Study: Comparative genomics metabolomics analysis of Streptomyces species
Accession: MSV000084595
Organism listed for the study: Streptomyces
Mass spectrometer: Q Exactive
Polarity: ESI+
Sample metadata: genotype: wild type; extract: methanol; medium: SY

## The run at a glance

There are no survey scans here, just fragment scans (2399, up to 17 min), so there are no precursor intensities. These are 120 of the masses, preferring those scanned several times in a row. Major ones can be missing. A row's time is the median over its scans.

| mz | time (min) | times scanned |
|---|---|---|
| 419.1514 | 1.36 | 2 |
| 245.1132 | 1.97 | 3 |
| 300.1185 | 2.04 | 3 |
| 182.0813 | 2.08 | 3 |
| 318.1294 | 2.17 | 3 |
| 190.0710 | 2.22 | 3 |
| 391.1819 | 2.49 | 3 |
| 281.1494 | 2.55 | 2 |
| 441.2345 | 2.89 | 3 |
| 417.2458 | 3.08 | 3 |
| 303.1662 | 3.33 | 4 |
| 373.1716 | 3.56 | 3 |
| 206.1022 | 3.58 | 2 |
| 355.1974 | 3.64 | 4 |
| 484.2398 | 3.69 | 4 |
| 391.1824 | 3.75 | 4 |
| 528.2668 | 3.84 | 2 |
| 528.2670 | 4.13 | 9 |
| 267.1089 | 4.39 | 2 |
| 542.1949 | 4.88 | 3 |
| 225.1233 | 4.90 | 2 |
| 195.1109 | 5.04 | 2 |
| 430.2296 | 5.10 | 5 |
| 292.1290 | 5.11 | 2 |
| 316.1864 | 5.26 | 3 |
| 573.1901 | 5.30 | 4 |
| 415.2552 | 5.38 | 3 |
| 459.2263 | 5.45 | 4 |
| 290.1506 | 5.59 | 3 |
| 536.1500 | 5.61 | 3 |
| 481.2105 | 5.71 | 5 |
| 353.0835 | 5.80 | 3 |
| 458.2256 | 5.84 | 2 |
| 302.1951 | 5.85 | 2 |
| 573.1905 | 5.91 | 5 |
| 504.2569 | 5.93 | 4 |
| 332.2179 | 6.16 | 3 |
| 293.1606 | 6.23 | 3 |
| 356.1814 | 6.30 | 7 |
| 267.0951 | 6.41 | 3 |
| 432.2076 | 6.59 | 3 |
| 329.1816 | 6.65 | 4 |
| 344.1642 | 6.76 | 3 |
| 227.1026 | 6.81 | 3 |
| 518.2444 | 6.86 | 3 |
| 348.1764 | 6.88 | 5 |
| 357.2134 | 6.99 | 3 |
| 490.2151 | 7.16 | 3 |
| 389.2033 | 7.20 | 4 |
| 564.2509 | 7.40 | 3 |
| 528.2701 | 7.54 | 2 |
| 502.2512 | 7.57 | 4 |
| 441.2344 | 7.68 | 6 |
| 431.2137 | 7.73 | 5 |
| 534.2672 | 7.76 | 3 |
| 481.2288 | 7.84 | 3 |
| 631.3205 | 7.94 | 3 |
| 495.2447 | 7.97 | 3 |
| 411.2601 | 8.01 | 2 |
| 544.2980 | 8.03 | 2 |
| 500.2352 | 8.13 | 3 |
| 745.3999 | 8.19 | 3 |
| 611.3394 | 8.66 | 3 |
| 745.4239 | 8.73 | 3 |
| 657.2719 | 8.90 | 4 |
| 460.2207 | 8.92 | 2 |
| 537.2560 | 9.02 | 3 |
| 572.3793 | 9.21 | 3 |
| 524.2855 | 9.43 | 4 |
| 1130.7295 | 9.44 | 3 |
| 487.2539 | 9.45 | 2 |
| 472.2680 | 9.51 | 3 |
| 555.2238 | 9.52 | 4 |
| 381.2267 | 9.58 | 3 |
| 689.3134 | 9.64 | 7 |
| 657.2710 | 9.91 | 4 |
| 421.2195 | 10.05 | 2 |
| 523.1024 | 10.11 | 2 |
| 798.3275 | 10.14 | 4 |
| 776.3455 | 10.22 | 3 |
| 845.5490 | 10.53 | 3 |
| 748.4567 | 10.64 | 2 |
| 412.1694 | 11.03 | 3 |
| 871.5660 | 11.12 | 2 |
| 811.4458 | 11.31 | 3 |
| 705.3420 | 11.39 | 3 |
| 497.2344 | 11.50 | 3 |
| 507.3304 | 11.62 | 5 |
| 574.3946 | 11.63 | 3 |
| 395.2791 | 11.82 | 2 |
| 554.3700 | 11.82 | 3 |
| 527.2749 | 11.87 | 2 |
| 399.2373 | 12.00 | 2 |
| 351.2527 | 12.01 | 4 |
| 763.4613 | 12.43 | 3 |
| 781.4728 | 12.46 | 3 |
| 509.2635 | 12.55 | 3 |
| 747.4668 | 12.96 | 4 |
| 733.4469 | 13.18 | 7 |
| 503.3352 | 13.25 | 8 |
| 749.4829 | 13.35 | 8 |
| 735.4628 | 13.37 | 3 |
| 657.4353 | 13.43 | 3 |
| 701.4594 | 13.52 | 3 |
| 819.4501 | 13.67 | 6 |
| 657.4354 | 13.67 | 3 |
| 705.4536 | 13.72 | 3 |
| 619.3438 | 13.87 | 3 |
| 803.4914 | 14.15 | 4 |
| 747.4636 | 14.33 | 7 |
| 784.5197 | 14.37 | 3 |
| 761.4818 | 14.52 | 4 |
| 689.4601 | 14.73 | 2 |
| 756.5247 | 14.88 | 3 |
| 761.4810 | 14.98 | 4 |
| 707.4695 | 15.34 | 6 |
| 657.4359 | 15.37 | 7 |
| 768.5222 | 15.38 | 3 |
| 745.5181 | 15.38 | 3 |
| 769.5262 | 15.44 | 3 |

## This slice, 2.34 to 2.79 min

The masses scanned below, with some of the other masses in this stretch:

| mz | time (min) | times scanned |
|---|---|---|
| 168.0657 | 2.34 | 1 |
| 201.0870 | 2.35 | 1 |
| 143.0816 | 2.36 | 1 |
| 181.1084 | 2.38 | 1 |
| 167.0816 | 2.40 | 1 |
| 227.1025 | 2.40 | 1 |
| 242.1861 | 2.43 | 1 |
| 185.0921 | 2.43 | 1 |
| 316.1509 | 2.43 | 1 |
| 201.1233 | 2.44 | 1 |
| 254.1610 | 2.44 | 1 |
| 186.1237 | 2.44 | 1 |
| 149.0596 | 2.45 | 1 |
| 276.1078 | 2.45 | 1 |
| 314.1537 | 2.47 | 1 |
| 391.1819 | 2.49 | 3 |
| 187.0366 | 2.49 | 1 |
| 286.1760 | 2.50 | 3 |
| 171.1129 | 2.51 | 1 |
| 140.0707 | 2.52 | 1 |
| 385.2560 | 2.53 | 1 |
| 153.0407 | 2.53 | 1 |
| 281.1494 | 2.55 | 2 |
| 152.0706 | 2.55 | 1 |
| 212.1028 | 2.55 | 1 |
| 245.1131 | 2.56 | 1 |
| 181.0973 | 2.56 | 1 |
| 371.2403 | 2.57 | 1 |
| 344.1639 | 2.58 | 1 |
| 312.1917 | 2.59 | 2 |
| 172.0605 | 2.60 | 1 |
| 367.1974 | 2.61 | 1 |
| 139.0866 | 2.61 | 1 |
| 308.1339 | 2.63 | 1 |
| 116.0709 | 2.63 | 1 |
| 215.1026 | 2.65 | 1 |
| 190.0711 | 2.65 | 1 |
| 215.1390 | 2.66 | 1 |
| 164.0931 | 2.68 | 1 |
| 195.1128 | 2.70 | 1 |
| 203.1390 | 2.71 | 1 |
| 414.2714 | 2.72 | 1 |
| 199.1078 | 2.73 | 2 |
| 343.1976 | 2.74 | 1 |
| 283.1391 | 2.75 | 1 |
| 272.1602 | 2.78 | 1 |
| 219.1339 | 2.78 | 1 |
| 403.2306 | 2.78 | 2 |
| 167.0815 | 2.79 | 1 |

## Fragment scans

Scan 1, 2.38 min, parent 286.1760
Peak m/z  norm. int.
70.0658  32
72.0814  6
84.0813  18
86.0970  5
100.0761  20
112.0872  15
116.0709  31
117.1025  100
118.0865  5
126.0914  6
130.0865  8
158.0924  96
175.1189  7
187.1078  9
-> Ion C13H24N3O4+, likely [M+H]+ of C13H23N3O4; structure open. (p = 0.85).
Fragment ions: 187.1078 = C8H15N2O3+ loss of C5H9NO; 158.0924 = C6H12N3O2+; 130.0865 = C6H12NO2+; 126.0914 = C7H12NO+; 118.0865 = C5H12NO2+; 117.1025 = C5H13N2O+; 116.0709 = C5H10NO2+; 112.0872 = C5H10N3+; 100.0761 = C5H10NO+; 86.0970 = C5H12N+; 84.0813 = C5H10N+; 72.0814 = C4H10N+; 70.0658 = C4H8N+

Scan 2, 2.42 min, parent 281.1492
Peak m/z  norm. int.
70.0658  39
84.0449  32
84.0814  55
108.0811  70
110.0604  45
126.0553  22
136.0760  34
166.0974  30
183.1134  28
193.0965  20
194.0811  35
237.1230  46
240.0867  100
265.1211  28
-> Ion C14H21N2O4+, likely [M+H]+ of C14H20N2O4; structure open. (p = 0.88). Class: Carboxylic acids and derivatives. A better scan would help confirm this.
Fragment ions: 237.1230 = C12H17N2O3+ loss of C2H4O; 194.0811 = C10H12NO3+ loss of C4H9NO; 183.1134 = C9H15N2O2+ loss of C5H6O2; 136.0760 = C8H10NO+; 126.0553 = C6H8NO2+; 110.0604 = C6H8NO+; 108.0811 = C7H10N+; 84.0814 = C5H10N+; 84.0449 = C4H6NO+; 70.0658 = C4H8N+

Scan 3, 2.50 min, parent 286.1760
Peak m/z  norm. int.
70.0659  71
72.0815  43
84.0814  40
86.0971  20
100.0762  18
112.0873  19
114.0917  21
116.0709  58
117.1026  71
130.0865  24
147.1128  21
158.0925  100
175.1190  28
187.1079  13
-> Ion C13H24N3O4+, likely [M+H]+ of C13H23N3O4; structure open. (p = 0.85).
Fragment ions: 187.1079 = C8H15N2O3+ loss of C5H9NO; 158.0925 = C6H12N3O2+; 147.1128 = C6H15N2O2+; 130.0865 = C6H12NO2+; 117.1026 = C5H13N2O+; 116.0709 = C5H10NO2+; 114.0917 = C6H12NO+; 112.0873 = C5H10N3+; 100.0762 = C5H10NO+; 86.0971 = C5H12N+; 84.0814 = C5H10N+; 72.0815 = C4H10N+; 70.0659 = C4H8N+

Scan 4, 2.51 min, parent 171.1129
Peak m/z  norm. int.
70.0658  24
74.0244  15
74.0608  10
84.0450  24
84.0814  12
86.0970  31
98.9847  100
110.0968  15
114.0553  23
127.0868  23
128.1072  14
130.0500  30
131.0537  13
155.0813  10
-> Best ion formula, uncertain: C8H15N2O2+. (p = 0.86).
Fragment ions: 155.0813 = C7H11N2O2+ loss of CH4; 128.1072 = C7H14NO+ loss of HNCO; 127.0868 = C6H11N2O+ loss of C2H4O; 114.0553 = C5H8NO2+ loss of C3H7N; 110.0968 = C7H12N+ loss of CH3NO2; 86.0970 = C5H12N+ loss of C3H3NO2; 84.0814 = C5H10N+ loss of C3H5NO2; 84.0450 = C4H6NO+ loss of C4H9NO; 74.0608 = C3H8NO+ loss of C5H7NO; 74.0244 = C2H4NO2+ loss of C6H11N; 70.0658 = C4H8N+

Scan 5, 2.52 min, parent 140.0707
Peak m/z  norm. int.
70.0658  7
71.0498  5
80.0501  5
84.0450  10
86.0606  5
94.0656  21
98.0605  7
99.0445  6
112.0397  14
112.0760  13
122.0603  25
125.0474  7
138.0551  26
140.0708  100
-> Ion C7H10NO2+, likely [M+H]+ of C7H9NO2; structure open. (p = 0.73).
Fragment ions: 140.0708 = precursor; 125.0474 = C6H7NO2+•; 122.0603 = C7H8NO+ loss of H2O; 112.0760 = C6H10NO+ loss of CO; 112.0397 = C5H6NO2+ loss of C2H4; 99.0445 = C5H7O2+ loss of C2H3N; 98.0605 = C5H8NO+ loss of C2H2O; 94.0656 = C6H8N+ loss of CH2O2; 86.0606 = C4H8NO+ loss of C3H2O; 84.0450 = C4H6NO+ loss of C3H4O; 80.0501 = C5H6N+ loss of C2H4O2; 71.0498 = C4H7O+ loss of C3H3NO; 70.0658 = C4H8N+ loss of C3H2O2

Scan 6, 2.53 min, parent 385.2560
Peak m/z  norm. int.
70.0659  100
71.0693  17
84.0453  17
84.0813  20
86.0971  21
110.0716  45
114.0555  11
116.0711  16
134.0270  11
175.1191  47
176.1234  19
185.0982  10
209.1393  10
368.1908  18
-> Best ion formula, uncertain: C17H33N6O4+. This spectrum alone may not be enough to confirm it. (p = 0.69).
Chance of each structure for C17H32N6O4 [M+H]+: prolylisoleucylarginine, CCC(C)C(NC(=O)C1CCCN1)C(=O)NC(CCCN=C(N)N)C(=O)O 0.21; Pro-Leu-Arg, CC(C)CC(NC(=O)C1CCCN1)C(=O)NC(CCCN=C(N)N)C(=O)O 0.03; something else 0.76
Fragment ions: 209.1393 = C10H17N4O+; 175.1191 = C6H15N4O2+; 116.0711 = C5H10NO2+; 114.0555 = C5H8NO2+; 110.0716 = C5H8N3+; 86.0971 = C5H12N+; 84.0813 = C5H10N+; 84.0453 = C4H6NO+; 70.0659 = C4H8N+

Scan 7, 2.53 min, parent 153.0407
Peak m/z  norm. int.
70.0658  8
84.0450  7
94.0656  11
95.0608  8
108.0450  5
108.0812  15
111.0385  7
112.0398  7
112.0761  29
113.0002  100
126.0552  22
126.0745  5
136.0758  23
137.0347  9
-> Best ion formula, uncertain: C5H5N4O2+. A better scan would help confirm this. Some main peaks are unassigned, so the spectrum may be mixed.

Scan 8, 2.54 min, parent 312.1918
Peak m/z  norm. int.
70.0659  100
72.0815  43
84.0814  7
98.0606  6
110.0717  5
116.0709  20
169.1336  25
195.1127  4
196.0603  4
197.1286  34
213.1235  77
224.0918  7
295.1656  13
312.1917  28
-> Neutral formula C15H25N3O4 ([M+H]+); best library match Val-pro-pro, SMILES CC(C)C(N)C(=O)N1CCCC1C(=O)N1CCCC1C(=O)O.
Fragment ions: 312.1917 = precursor; 213.1235 = C10H17N2O3+ (piece *N1CCCC1C(=O)N1CCCC1C(=O)O); 197.1286 = C10H17N2O2+ (piece *C(=O)C1CCCN1C(=O)C(N)C(C)C); 169.1336 = C9H17N2O+ (piece *C1CCCN1C(=O)C(N)C(C)C); 116.0709 = C5H10NO2+ (piece *N1CCCC1C(=O)O); 72.0815 = C4H10N+ valine immonium; 70.0659 = C4H8N+ pyrrolinium (proline/pyrrolidine immonium)

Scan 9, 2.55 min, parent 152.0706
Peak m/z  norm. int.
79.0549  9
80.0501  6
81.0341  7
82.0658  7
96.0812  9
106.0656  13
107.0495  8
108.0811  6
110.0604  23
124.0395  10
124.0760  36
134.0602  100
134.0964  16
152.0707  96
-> Composition C8H10NO2+; not identified further. (p = 1.00).
Fragment ions: 152.0707 = precursor; 134.0602 = C8H8NO+ loss of H2O; 124.0760 = C7H10NO+ loss of CO; 124.0395 = C6H6NO2+ loss of C2H4; 110.0604 = C6H8NO+ loss of C2H2O; 108.0811 = C7H10N+ loss of CO2; 107.0495 = C7H7O+ loss of CH3NO; 106.0656 = C7H8N+ loss of CH2O2; 96.0812 = C6H10N+ loss of C2O2; 82.0658 = C5H8N+ loss of C3H2O2; 81.0341 = C5H5O+ loss of C3H5NO; 80.0501 = C5H6N+ loss of C3H4O2; 79.0549 = C6H7+ loss of C2H3NO2

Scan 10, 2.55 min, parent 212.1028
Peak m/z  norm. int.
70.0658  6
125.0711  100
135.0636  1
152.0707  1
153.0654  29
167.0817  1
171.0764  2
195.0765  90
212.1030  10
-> Ion C9H14N3O3+, likely [M+H]+ of C9H13N3O3; structure open. (p = 0.97).
Chance of each structure for C9H13N3O3 [M+H]+: NC(=O)CC1NC(=O)C2CCCN2C1=O (in silico) 0.12; something else 0.88
Fragment ions: 212.1030 = precursor; 195.0765 = C9H11N2O3+ loss of NH3; 153.0654 = C7H9N2O2+ loss of C2H5NO; 125.0711 = C6H9N2O+ loss of C3H5NO2; 70.0658 = C4H8N+

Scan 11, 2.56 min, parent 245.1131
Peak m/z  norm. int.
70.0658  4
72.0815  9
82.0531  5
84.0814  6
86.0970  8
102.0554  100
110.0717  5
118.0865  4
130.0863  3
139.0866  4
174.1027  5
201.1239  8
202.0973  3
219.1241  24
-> Ion C10H17N2O5+, likely [M+H]+ of C10H16N2O5; structure open. (p = 0.82). Class: Carboxylic acids and derivatives.
Chance of each structure for C10H16N2O5 [M+H]+: Glu-Pro, NC(CCC(=O)O)C(=O)N1CCCC1C(=O)O 0.20; something else 0.80
Fragment ions: 201.1239 = C9H17N2O3+ loss of CO2; 102.0554 = C4H8NO2+; 86.0970 = C5H12N+; 84.0814 = C5H10N+; 72.0815 = C4H10N+; 70.0658 = C4H8N+

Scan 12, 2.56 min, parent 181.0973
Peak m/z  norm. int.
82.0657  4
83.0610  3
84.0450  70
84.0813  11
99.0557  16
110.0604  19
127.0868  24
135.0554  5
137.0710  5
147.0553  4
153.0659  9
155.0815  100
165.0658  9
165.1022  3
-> Best ion formula, uncertain: C9H13N2O2+. (p = 0.87).
Fragment ions: 165.0658 = C8H9N2O2+ loss of CH4; 155.0815 = C7H11N2O2+ loss of C2H2; 153.0659 = C7H9N2O2+ loss of C2H4; 147.0553 = C8H7N2O+; 137.0710 = C7H9N2O+ loss of C2H4O; 135.0554 = C7H7N2O+ loss of C2H6O; 127.0868 = C6H11N2O+ loss of C3H2O; 110.0604 = C6H8NO+ loss of C3H5NO; 99.0557 = C4H7N2O+ loss of C5H6O; 84.0813 = C5H10N+ loss of C4H3NO2; 84.0450 = C4H6NO+ loss of C5H7NO; 82.0657 = C5H8N+ loss of C4H5NO2

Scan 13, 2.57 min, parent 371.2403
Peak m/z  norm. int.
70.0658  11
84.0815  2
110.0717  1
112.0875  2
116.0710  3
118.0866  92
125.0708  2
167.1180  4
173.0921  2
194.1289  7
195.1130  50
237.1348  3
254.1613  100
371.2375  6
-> Tentatively Arg-Val-Pro, CC(C)C(NC(=O)C(N)CCCN=C(N)N)C(=O)N1CCCC1C(=O)O or a related isomer (C16H30N6O4, [M+H]+). (p = 0.59). Class: Carboxylic acids and derivatives. A better scan would help confirm this.
Fragment ions: 371.2375 = precursor; 254.1613 = C11H20N5O2+; 195.1130 = C10H15N2O2+; 194.1289 = C10H16N3O+; 167.1180 = C9H15N2O+; 118.0866 = C5H12NO2+; 70.0658 = C4H8N+

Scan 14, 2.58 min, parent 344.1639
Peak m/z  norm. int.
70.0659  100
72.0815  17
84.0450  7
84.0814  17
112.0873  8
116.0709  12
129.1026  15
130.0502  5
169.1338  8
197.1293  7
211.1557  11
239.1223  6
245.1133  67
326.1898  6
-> By mass alone: 169.1338 C9H17N2O+, 130.0502 C5H8NO3+, 129.1026 C6H13N2O+, 116.0709 C5H10NO2+, 112.0873 C5H10N3+, 84.0450 C4H6NO+.

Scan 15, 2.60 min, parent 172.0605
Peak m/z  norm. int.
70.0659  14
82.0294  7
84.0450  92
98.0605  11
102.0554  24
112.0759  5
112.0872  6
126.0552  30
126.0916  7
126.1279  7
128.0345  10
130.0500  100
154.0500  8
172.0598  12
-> Tentatively N-acetyl-dl-glutamic acid, CC(=O)NC(CCC(=O)O)C(=O)O (C7H11NO5, [M+H-H2O]+). (p = 0.55). Class: Carboxylic acids and derivatives.
Chance of each structure for C7H11NO5 [M+H-H2O]+: N-acetyl-dl-glutamic acid, CC(=O)NC(CCC(=O)O)C(=O)O 0.55; something else 0.45
Fragment ions: 172.0598 = precursor; 154.0500 = C7H8NO3+ loss of H2O; 130.0500 = C5H8NO3+ loss of C2H2O; 128.0345 = C5H6NO3+ loss of C2H4O; 126.0552 = C6H8NO2+ loss of CH2O2; 102.0554 = C4H8NO2+ loss of C3H2O2; 98.0605 = C5H8NO+ loss of C2H2O3; 84.0450 = C4H6NO+ loss of C3H4O3; 82.0294 = C4H4NO+ loss of C3H6O3; 70.0659 = C4H8N+

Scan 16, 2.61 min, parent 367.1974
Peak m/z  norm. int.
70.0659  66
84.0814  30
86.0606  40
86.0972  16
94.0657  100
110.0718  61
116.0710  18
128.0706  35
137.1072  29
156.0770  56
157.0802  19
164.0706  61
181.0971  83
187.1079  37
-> Best ion formula, uncertain: C17H27N4O5+. (p = 0.60).
Fragment ions: 187.1079 = C8H15N2O3+; 181.0971 = C9H13N2O2+; 164.0706 = C9H10NO2+; 156.0770 = C6H10N3O2+; 137.1072 = C8H13N2+; 128.0706 = C6H10NO2+; 116.0710 = C5H10NO2+; 110.0718 = C5H8N3+; 94.0657 = C6H8N+; 86.0972 = C5H12N+; 86.0606 = C4H8NO+; 84.0814 = C5H10N+; 70.0659 = C4H8N+

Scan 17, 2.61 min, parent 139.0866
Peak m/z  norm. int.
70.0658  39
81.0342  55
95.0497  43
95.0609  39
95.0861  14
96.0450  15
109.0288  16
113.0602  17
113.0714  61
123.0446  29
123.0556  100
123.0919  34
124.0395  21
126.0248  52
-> Best ion formula, uncertain: C7H11N2O+. (p = 0.87).
Fragment ions: 123.0556 = C6H7N2O+ loss of CH4; 113.0714 = C5H9N2O+ loss of C2H2; 96.0450 = C5H6NO+ loss of C2H5N; 95.0609 = C5H7N2+ loss of C2H4O; 95.0497 = C6H7O+ loss of CH4N2; 81.0342 = C5H5O+ loss of C2H6N2; 70.0658 = C4H8N+ loss of C3H3NO

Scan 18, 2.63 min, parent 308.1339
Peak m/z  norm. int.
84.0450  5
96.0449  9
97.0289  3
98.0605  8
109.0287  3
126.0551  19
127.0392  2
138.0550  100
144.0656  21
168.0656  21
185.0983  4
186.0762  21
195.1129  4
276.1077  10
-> Ion C12H22NO8+, likely [M+H]+ of C12H21NO8; structure open. (p = 0.99). Class: Organooxygen compounds.
Chance of each structure for C12H21NO8 [M+H]+: COC1OC(CO)C(O)C(OC(C)C(=O)O)C1NC(C)=O 0.47; something else 0.53
Fragment ions: 276.1077 = C11H18NO7+ loss of CH4O; 186.0762 = C8H12NO4+; 168.0656 = C8H10NO3+; 144.0656 = C6H10NO3+; 138.0550 = C7H8NO2+; 126.0551 = C6H8NO2+; 98.0605 = C5H8NO+; 96.0449 = C5H6NO+; 84.0450 = C4H6NO+

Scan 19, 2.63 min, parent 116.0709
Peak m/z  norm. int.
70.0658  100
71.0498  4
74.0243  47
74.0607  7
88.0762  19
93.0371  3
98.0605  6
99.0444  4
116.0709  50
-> Composition C5H10NO2+; not identified further. (p = 1.00). Class: Carboxylic acids and derivatives.
Fragment ions: 116.0709 = precursor; 98.0605 = C5H8NO+ loss of H2O; 88.0762 = C4H10NO+ loss of CO; 74.0607 = C3H8NO+ loss of C2H2O; 74.0243 = C2H4NO2+ loss of C3H6; 70.0658 = C4H8N+ loss of CH2O2

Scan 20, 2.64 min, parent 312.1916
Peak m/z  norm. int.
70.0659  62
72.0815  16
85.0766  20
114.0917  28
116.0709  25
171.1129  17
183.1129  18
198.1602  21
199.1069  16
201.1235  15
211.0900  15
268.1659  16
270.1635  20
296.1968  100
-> Ion C15H26N3O4+, likely [M+H]+ of C15H25N3O4; structure open. (p = 0.83).
Chance of each structure for C15H25N3O4 [M+H]+: Val-pro-pro, CC(C)C(N)C(=O)N1CCCC1C(=O)N1CCCC1C(=O)O 0.43; Pro-Val-Pro, CC(C)C(NC(=O)C1CCCN1)C(=O)N1CCCC1C(=O)O 0.05; CCCC(N)C(=O)N1CCCC1C(=O)N1CCCC1C(=O)O (in silico) 0.04; something else 0.48
Fragment ions: 268.1659 = C13H22N3O3+ loss of C2H4O; 201.1235 = C9H17N2O3+; 198.1602 = C10H20N3O+; 183.1129 = C9H15N2O2+; 171.1129 = C8H15N2O2+; 116.0709 = C5H10NO2+; 114.0917 = C6H12NO+; 85.0766 = C4H9N2+; 72.0815 = C4H10N+; 70.0659 = C4H8N+

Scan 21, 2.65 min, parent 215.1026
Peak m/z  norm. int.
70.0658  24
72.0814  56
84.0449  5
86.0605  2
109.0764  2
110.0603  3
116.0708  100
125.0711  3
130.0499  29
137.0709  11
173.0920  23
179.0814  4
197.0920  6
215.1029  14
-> Composition C9H15N2O4+; not identified further. (p = 0.99).
Fragment ions: 215.1029 = precursor; 197.0920 = C9H13N2O3+ loss of H2O; 179.0814 = C9H11N2O2+ loss of 2 H2O; 173.0920 = C7H13N2O3+ loss of C2H2O; 137.0709 = C7H9N2O+ loss of C2H6O3; 130.0499 = C5H8NO3+ loss of C4H7NO; 116.0708 = C5H10NO2+ loss of C4H5NO2; 84.0449 = C4H6NO+; 72.0814 = C4H10N+; 70.0658 = C4H8N+

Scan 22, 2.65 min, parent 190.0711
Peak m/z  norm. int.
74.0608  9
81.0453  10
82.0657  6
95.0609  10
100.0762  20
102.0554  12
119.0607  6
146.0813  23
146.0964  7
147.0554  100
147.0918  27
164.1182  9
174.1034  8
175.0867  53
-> Best ion formula, uncertain: C7H12NO5+. Some main peaks are unassigned, so the spectrum may be mixed.

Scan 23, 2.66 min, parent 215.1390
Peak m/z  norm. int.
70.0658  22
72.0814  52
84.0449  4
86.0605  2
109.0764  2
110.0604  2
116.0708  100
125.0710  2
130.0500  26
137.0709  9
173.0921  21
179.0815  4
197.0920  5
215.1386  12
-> Ion C10H19N2O3+, likely [M+H]+ of C10H18N2O3; structure open. (p = 0.96).
Fragment ions: 215.1386 = precursor; 173.0921 = C7H13N2O3+ loss of C3H6; 137.0709 = C7H9N2O+; 130.0500 = C5H8NO3+ loss of C5H11N; 116.0708 = C5H10NO2+ loss of C5H9NO; 84.0449 = C4H6NO+; 72.0814 = C4H10N+; 70.0658 = C4H8N+

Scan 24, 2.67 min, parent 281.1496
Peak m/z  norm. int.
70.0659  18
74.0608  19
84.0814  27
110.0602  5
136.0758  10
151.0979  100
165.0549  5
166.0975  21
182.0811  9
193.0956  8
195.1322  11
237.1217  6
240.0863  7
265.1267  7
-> Composition C14H21N2O4+; not identified further. A better scan would help confirm this.

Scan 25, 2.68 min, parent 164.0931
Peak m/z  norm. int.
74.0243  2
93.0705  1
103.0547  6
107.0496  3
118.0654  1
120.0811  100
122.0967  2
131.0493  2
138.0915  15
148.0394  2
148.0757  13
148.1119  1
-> Composition C7H10N5+; not identified further. A better scan would help confirm this. Some main peaks are unassigned, so the spectrum may be mixed.

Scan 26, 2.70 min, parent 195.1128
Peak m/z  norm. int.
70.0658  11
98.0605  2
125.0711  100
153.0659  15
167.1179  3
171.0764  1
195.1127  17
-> Ion C10H15N2O2+, likely [M+H]+ of C10H14N2O2; structure open. (p = 0.75).
Chance of each structure for C10H14N2O2 [M+H]+: O=C1C2CCCN2C(=O)C2CCCN12 0.38; C=CCC1NC(=O)C2CCCN2C1=O 0.15; 3,6-bis(prop-2-enyl)piperazine-2,5-dione, C=CCC1NC(=O)C(CC=C)NC1=O 0.06; something else 0.41
Fragment ions: 195.1127 = precursor; 153.0659 = C7H9N2O2+ loss of C3H6; 125.0711 = C6H9N2O+ loss of C4H6O; 70.0658 = C4H8N+

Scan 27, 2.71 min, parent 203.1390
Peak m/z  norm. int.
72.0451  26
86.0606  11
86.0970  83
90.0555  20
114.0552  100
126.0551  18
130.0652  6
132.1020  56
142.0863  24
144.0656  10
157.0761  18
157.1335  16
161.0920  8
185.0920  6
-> Composition C9H19N2O3+; not identified further. May be an in-source fragment. (p = 1.00).
Fragment ions: 161.0920 = C6H13N2O3+ loss of C3H6; 157.1335 = C8H17N2O+ loss of CH2O2; 144.0656 = C6H10NO3+ loss of C3H9N; 142.0863 = C7H12NO2+ loss of C2H7NO; 132.1020 = C6H14NO2+ loss of C3H5NO; 126.0551 = C6H8NO2+; 114.0552 = C5H8NO2+ loss of C4H11NO; 90.0555 = C3H8NO2+; 86.0970 = C5H12N+; 86.0606 = C4H8NO+; 72.0451 = C3H6NO+

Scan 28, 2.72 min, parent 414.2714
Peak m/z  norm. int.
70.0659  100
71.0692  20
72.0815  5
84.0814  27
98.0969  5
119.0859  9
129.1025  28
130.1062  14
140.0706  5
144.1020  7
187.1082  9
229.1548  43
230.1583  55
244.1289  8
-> Best ion formula, uncertain: C19H36N5O5+. (p = 0.66).
Chance of each structure for C19H35N5O5 [M+H]+: CC(C)CC(NC(=O)C1CCCN1C(=O)CNC(=O)C(N)CCCCN)C(=O)O 0.16; something else 0.84
Fragment ions: 244.1289 = C10H18N3O4+; 229.1548 = C11H21N2O3+; 187.1082 = C8H15N2O3+; 144.1020 = C7H14NO2+; 140.0706 = C7H10NO2+; 129.1025 = C6H13N2O+; 119.0859 = C9H11+; 98.0969 = C6H12N+; 84.0814 = C5H10N+; 72.0815 = C4H10N+; 70.0659 = C4H8N+

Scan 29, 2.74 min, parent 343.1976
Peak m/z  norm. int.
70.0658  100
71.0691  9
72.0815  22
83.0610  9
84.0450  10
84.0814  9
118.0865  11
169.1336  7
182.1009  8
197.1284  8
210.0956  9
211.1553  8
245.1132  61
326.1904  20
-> Ion C15H27N4O5+, likely [M+H]+ of C15H26N4O5; structure open. (p = 0.90).
Chance of each structure for C15H26N4O5 [M+H]+: Gln-Pro-Val, CC(C)C(NC(=O)C1CCCN1C(=O)C(N)CCC(N)=O)C(=O)O 0.20; something else 0.80
Fragment ions: 245.1132 = C10H17N2O5+ loss of C5H10N2; 211.1553 = C10H19N4O+; 197.1284 = C10H17N2O2+; 169.1336 = C9H17N2O+; 118.0865 = C5H12NO2+; 84.0814 = C5H10N+; 84.0450 = C4H6NO+; 83.0610 = C4H7N2+; 72.0815 = C4H10N+; 70.0658 = C4H8N+

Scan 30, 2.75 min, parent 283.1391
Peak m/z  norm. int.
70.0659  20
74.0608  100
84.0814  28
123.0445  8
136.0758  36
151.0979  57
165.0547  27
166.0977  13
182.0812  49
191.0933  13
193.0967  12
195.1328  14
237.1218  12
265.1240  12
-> Mass differences fit C5H8O4 to 151.0979. By mass alone: 166.0977 C8H12N3O+, 151.0979 C7H11N4+, 136.0758 C8H10NO+, 84.0814 C5H10N+. Often a marker: 136.0758 (tyrosine immonium), 84.0814 (lysine or pipecolate immonium); isomers are possible.

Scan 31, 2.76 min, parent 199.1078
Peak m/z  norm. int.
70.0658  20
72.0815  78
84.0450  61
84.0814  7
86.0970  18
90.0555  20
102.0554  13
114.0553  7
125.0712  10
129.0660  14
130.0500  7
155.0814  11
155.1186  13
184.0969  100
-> Composition C9H15N2O3+; not identified further. (p = 0.99).
Fragment ions: 155.1186 = C8H15N2O+ loss of CO2; 155.0814 = C7H11N2O2+ loss of C2H4O; 130.0500 = C5H8NO3+ loss of C4H7N; 129.0660 = C5H9N2O2+ loss of C4H6O; 125.0712 = C6H9N2O+ loss of C3H6O2; 114.0553 = C5H8NO2+ loss of C4H7NO; 102.0554 = C4H8NO2+ loss of C5H7NO; 90.0555 = C3H8NO2+; 86.0970 = C5H12N+; 84.0814 = C5H10N+; 84.0450 = C4H6NO+; 72.0815 = C4H10N+; 70.0658 = C4H8N+

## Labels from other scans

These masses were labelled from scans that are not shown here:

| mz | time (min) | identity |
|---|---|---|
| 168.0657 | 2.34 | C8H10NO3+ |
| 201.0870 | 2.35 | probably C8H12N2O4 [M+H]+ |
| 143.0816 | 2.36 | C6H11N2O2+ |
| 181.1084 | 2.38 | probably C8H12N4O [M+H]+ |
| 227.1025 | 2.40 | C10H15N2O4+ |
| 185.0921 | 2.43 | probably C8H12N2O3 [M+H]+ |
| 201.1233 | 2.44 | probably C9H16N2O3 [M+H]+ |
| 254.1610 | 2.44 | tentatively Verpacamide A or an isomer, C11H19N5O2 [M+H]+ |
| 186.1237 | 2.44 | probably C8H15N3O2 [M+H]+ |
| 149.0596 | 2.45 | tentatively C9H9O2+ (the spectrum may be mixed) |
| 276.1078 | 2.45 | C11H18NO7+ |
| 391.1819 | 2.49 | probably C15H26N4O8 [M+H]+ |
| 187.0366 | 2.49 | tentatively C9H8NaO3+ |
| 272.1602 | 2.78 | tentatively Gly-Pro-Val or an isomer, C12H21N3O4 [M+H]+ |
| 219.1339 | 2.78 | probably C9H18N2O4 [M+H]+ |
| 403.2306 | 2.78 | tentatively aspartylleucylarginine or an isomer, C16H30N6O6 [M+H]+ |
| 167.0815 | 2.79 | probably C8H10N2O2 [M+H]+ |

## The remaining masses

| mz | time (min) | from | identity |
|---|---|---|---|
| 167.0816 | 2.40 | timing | probably [M+H-H2O]+ of the molecule that gives 185.0921 (C8H12N2O3) |
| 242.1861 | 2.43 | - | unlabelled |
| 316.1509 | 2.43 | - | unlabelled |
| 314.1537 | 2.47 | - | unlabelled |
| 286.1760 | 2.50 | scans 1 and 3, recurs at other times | probably C13H23N3O4 [M+H]+ (perhaps background, or a peak's tail) |
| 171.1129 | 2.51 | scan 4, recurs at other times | tentatively C8H15N2O2+ (perhaps background, or a peak's tail) |
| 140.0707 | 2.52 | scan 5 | probably C7H9NO2 [M+H]+ |
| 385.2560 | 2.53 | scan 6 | tentatively C17H33N6O4+ |
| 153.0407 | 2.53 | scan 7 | tentatively C5H5N4O2+ (the spectrum may be mixed) |
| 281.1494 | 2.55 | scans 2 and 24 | probably C14H20N2O4 [M+H]+ |
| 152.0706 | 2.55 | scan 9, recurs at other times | C8H10NO2+ (perhaps background, or a peak's tail) |
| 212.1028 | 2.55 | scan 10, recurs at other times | probably C9H13N3O3 [M+H]+ (perhaps background, or a peak's tail) |
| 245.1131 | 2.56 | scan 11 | probably C10H16N2O5 [M+H]+ |
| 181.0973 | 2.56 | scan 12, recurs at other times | tentatively C9H13N2O2+ (perhaps background, or a peak's tail) |
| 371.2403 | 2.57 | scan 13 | tentatively Arg-Val-Pro or an isomer, C16H30N6O4 [M+H]+ |
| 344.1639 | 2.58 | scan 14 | unlabelled |
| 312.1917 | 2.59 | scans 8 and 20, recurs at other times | putatively Val-pro-pro, C15H25N3O4 [M+H]+ (perhaps background, or a peak's tail) |
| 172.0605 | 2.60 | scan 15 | tentatively N-acetyl-dl-glutamic acid, C7H11NO5 [M+H-H2O]+ |
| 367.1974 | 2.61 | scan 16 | tentatively C17H27N4O5+ |
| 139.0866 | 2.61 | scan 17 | tentatively C7H11N2O+ |
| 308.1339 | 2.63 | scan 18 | probably C12H21NO8 [M+H]+ |
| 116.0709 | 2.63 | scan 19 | C5H10NO2+ |
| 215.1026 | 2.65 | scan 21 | C9H15N2O4+ |
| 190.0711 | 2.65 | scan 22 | tentatively C7H12NO5+ (the spectrum may be mixed) |
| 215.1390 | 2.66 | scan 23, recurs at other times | probably C10H18N2O3 [M+H]+ (perhaps background, or a peak's tail) |
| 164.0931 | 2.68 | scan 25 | probably C7H10N5+ (the spectrum may be mixed) |
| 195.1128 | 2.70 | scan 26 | probably C10H14N2O2 [M+H]+ |
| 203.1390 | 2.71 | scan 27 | C9H19N2O3+ |
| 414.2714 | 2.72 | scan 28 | tentatively C19H36N5O5+ |
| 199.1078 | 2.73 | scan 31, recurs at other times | C9H15N2O3+ (perhaps background, or a peak's tail) |
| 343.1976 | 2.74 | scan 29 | probably C15H26N4O5 [M+H]+ |
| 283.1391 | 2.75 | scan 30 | unlabelled |

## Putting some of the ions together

- At 2.43 min, 2 masses probably come from one molecule, C8H12N2O3: 185.0921 [M+H]+ and 167.0816 [M+H-H2O]+.